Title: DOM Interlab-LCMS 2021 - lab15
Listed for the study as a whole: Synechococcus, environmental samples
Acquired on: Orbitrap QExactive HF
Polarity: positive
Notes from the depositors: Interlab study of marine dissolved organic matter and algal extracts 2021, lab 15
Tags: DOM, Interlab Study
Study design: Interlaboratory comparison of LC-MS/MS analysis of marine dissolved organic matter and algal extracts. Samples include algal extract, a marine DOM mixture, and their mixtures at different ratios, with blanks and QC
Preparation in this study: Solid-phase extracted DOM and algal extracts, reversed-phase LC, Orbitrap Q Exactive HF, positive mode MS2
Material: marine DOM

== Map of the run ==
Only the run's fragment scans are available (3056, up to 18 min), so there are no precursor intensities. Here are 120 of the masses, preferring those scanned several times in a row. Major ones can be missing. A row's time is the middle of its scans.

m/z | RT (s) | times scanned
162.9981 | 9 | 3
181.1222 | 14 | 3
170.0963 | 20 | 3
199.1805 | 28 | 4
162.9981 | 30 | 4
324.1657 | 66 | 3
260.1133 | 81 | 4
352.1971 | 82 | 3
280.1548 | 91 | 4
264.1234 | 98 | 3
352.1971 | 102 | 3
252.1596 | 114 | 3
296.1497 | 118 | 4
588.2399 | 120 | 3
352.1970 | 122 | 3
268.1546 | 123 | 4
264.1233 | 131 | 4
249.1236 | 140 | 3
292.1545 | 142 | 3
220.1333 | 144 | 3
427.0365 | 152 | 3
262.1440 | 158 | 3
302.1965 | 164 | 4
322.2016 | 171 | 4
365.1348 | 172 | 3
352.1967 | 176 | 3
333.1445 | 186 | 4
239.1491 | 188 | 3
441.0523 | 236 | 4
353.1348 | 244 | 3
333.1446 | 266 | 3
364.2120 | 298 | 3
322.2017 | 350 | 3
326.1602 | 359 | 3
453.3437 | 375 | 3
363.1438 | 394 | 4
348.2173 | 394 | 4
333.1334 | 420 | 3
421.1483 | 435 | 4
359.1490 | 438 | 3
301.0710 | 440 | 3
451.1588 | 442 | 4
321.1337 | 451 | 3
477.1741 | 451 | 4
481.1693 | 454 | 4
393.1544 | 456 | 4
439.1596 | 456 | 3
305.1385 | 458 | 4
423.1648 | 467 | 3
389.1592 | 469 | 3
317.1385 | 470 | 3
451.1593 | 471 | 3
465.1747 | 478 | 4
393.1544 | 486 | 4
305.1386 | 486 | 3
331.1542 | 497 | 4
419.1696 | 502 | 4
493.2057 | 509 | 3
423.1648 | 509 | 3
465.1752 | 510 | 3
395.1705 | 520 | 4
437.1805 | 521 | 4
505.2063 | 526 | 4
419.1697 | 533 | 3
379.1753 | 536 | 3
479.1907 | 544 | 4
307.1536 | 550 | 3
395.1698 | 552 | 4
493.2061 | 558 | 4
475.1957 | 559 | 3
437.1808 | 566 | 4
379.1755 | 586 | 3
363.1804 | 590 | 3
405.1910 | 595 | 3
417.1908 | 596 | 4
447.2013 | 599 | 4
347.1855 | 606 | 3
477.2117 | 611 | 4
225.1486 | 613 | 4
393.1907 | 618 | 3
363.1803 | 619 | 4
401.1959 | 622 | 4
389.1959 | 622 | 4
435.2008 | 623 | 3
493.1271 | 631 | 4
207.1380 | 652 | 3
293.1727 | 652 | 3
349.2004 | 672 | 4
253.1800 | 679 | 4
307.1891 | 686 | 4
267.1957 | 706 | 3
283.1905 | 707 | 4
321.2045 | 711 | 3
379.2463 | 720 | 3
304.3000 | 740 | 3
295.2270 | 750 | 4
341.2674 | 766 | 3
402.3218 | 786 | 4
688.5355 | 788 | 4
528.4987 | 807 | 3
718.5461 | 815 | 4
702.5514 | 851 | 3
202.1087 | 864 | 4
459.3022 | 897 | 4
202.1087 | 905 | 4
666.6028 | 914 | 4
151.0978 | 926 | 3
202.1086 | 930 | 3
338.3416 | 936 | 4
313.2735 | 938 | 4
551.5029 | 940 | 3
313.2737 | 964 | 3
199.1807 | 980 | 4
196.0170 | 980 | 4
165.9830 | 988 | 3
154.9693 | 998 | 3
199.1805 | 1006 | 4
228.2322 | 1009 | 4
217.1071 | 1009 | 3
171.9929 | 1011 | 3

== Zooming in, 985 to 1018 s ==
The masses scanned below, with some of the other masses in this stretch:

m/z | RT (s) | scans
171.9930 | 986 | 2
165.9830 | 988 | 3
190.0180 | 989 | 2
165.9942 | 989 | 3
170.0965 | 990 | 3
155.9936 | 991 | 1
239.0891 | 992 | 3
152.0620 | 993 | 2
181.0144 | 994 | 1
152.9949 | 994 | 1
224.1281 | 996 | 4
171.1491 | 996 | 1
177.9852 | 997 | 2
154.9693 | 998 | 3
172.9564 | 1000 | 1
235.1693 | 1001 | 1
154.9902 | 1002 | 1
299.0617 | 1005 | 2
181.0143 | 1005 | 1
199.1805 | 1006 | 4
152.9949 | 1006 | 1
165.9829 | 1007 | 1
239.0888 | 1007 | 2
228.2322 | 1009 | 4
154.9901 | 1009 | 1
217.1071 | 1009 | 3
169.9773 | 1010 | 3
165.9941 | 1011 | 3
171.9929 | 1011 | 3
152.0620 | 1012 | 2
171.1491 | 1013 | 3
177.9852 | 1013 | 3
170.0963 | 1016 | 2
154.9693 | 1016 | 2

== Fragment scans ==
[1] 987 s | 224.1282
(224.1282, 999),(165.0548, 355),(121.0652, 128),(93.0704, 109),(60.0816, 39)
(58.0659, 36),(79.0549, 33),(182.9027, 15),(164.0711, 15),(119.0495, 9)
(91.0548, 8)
Ion formula C12H18NO3+; adduct and structure open. (p = 1.00).
Candidates for C12H18NO3 [M]+, with the chance of each: tyrosine betaine, C[N+](C)(C)C(Cc1ccc(O)cc1)C(=O)O 10%; C[N+](C)(C)CC(OC(=O)O)c1ccccc1 (in silico) 5%; none of these 85%

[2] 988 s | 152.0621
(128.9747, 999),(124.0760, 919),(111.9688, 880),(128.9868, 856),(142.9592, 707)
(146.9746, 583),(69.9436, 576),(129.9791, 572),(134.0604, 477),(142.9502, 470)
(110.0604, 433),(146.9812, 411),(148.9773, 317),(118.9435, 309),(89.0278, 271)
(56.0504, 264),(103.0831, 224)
No confident formula. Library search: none.

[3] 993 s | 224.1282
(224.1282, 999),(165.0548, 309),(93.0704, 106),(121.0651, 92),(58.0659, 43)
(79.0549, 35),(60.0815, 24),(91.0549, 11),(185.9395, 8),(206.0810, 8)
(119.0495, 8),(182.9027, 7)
Ion formula C12H18NO3+; adduct and structure open. (p = 1.00).
Candidates for C12H18NO3 [M]+, with the chance of each: tyrosine betaine, C[N+](C)(C)C(Cc1ccc(O)cc1)C(=O)O 10%; C[N+](C)(C)CC(OC(=O)O)c1ccccc1 (in silico) 5%; none of these 85%

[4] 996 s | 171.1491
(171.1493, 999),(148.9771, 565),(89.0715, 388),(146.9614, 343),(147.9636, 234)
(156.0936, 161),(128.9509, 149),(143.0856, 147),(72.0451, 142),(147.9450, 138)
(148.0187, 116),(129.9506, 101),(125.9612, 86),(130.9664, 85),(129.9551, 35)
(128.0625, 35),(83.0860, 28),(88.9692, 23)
Ion formula probably C9H19N2O+.

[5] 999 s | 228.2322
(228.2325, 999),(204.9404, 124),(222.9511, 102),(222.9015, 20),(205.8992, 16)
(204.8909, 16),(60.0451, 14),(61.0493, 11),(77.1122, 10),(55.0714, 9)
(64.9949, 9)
Likely inorganic or metal-containing ion. (p = 0.80)

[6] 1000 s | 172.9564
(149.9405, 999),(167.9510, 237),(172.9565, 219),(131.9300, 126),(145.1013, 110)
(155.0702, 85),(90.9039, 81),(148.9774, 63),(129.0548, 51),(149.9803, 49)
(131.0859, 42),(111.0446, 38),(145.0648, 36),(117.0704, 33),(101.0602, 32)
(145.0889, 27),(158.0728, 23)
Likely inorganic or metal-containing ion. (p = 0.80)

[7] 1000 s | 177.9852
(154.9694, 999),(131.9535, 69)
Likely inorganic or metal-containing ion. (p = 0.80)

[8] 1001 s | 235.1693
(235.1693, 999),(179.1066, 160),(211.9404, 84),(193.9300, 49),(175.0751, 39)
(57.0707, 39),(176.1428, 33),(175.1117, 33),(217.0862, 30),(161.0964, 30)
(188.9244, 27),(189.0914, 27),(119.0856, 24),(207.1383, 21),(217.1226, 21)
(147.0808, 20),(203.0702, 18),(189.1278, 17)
Losses from the precursor: C2H4 to 207.1383, C2H6O to 189.1278, C4H8 to 179.1066. C15H23O2+; most likely C15H22O2 as [M+H]+. No structure assigned. (p = 0.78).
Candidates for C15H22O2 [M+H]+, with the chance of each: 3,5-Ditert-butyl-4-hydroxybenzaldehyde, CC(C)(C)c1cc(C=O)cc(C(C)(C)C)c1O 11%; Petasol, C=C(C)C1CC2(C)C(=CC1=O)CCC(O)C2C 7%; none of these 82%

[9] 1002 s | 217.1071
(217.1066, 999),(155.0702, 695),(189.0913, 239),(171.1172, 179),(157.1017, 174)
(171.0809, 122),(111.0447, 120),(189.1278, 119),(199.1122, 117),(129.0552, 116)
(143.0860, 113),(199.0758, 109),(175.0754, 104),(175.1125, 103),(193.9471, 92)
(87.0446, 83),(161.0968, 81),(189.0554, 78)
Ion formula probably C10H17O5+. A better scan would help confirm this.

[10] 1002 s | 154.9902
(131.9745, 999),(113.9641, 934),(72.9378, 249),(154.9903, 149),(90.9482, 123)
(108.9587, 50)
Likely inorganic or metal-containing ion. (p = 0.80)

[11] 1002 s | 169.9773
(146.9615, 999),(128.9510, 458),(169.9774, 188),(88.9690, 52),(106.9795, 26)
Likely inorganic or metal-containing ion. (p = 0.80)

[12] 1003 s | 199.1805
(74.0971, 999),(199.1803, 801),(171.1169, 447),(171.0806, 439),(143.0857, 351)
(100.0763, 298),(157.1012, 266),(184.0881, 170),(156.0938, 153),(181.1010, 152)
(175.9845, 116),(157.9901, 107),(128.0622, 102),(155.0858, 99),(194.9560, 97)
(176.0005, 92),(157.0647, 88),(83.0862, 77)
C11H23N2O+; most likely C11H22N2O as [M+H]+. No structure assigned.

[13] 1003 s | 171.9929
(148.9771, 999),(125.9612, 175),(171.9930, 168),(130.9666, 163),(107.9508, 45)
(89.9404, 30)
Likely inorganic or metal-containing ion. (p = 0.80)

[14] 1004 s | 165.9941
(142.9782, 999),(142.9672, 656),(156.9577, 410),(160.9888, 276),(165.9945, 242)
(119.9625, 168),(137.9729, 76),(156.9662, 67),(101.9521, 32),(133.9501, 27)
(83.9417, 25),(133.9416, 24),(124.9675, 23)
Likely inorganic or metal-containing ion. (p = 0.80)

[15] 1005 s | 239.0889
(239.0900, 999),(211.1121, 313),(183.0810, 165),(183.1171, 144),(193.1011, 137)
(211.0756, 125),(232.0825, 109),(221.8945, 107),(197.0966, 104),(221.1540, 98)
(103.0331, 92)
Ion formula probably C10H16NaO5+. This ion alone may not settle the call.

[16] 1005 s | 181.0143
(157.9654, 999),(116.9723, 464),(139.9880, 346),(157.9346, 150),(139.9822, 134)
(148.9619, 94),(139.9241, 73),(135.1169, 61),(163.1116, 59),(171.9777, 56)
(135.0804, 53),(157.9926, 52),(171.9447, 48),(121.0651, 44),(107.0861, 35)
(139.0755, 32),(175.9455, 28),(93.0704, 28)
Likely inorganic or metal-containing ion. (p = 0.80)

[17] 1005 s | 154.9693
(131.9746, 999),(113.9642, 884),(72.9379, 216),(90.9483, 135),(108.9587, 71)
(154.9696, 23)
Likely inorganic or metal-containing ion. (p = 0.80)

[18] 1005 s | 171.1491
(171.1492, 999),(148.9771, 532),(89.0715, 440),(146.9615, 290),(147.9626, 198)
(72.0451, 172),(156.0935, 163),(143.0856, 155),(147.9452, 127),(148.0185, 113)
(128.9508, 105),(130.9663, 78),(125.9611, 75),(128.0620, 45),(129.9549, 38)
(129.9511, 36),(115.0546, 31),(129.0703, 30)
Ion formula probably C9H19N2O+.

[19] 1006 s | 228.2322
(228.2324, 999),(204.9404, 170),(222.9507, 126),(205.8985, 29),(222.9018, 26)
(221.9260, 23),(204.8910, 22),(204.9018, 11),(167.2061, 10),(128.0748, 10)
Likely inorganic or metal-containing ion. (p = 0.80)

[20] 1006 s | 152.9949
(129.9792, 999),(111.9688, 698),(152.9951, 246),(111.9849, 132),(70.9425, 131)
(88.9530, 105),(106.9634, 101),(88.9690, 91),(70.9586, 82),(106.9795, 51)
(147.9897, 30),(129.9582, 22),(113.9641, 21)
Likely inorganic or metal-containing ion. (p = 0.80)

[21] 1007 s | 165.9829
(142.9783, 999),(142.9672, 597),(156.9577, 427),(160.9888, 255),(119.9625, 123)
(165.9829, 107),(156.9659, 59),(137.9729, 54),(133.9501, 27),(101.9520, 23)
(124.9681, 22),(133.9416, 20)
Likely inorganic or metal-containing ion. (p = 0.80)

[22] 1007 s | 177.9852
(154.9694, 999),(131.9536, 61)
Likely inorganic or metal-containing ion. (p = 0.80)

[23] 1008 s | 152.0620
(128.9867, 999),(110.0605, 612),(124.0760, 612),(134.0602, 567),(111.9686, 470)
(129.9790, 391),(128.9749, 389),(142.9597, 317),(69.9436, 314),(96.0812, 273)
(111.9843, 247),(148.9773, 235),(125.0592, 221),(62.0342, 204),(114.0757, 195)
No confident formula. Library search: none.

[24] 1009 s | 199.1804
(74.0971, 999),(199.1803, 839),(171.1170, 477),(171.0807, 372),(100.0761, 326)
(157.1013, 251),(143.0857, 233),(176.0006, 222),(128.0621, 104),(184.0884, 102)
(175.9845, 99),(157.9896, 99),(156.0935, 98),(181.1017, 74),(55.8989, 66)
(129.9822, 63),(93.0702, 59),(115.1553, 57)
C11H23N2O+; most likely C11H22N2O as [M+H]+. No structure assigned.

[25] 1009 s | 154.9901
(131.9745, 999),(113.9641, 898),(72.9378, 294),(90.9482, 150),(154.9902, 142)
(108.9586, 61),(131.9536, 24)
Likely inorganic or metal-containing ion. (p = 0.80)

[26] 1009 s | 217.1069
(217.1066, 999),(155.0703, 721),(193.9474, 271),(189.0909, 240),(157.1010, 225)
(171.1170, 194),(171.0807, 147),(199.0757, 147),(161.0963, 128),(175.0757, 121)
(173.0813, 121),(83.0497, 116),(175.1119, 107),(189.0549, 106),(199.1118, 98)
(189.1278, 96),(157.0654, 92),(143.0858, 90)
Ion formula probably C10H17O5+.

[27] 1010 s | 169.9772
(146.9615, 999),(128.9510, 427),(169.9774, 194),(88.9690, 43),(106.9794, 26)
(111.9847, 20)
Likely inorganic or metal-containing ion. (p = 0.80)

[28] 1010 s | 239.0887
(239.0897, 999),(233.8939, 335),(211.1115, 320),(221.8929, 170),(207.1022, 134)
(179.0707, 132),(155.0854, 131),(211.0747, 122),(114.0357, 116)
Ion formula probably C10H16NaO5+. This ion alone may not settle the call.

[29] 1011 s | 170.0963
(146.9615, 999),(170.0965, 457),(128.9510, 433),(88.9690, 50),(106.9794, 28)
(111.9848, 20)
Ion formula probably C12H12N+. Much of the strong signal is not assigned to this ion.

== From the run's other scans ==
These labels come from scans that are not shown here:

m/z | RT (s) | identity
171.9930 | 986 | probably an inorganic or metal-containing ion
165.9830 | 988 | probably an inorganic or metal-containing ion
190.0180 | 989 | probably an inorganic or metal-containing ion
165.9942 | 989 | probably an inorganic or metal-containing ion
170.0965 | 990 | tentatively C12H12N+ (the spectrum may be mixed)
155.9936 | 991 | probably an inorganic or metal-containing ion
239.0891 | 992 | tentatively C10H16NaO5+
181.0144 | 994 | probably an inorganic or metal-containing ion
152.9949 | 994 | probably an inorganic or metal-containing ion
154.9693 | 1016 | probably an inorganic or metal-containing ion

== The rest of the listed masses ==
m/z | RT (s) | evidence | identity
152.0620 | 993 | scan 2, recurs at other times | not assigned (perhaps background, or a peak's tail)
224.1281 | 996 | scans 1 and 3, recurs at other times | C12H18NO3+ (perhaps background, or a peak's tail)
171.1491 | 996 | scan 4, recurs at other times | tentatively C9H19N2O+ (perhaps background, or a peak's tail)
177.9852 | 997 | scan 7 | probably an inorganic or metal-containing ion
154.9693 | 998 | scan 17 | probably an inorganic or metal-containing ion
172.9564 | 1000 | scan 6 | probably an inorganic or metal-containing ion
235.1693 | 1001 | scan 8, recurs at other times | probably C15H22O2 [M+H]+ (perhaps background, or a peak's tail)
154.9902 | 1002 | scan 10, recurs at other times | probably an inorganic or metal-containing ion (perhaps background, or a peak's tail)
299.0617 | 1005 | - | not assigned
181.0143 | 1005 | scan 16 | probably an inorganic or metal-containing ion
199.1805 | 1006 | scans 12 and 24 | probably C11H22N2O [M+H]+
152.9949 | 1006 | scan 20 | probably an inorganic or metal-containing ion
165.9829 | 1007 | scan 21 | probably an inorganic or metal-containing ion
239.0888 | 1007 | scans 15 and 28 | tentatively C10H16NaO5+
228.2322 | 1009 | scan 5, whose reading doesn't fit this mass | not assigned
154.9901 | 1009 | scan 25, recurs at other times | probably an inorganic or metal-containing ion (perhaps background, or a peak's tail)
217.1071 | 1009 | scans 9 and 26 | tentatively C10H17O5+
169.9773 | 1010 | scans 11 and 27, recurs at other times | probably an inorganic or metal-containing ion (perhaps background, or a peak's tail)
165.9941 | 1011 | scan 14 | probably an inorganic or metal-containing ion
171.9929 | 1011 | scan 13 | probably an inorganic or metal-containing ion
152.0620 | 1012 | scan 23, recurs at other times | not assigned (perhaps background, or a peak's tail)
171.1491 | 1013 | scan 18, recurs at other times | tentatively C9H19N2O+ (perhaps background, or a peak's tail)
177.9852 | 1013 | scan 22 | probably an inorganic or metal-containing ion
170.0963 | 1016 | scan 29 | tentatively C12H12N+ (the spectrum may be mixed)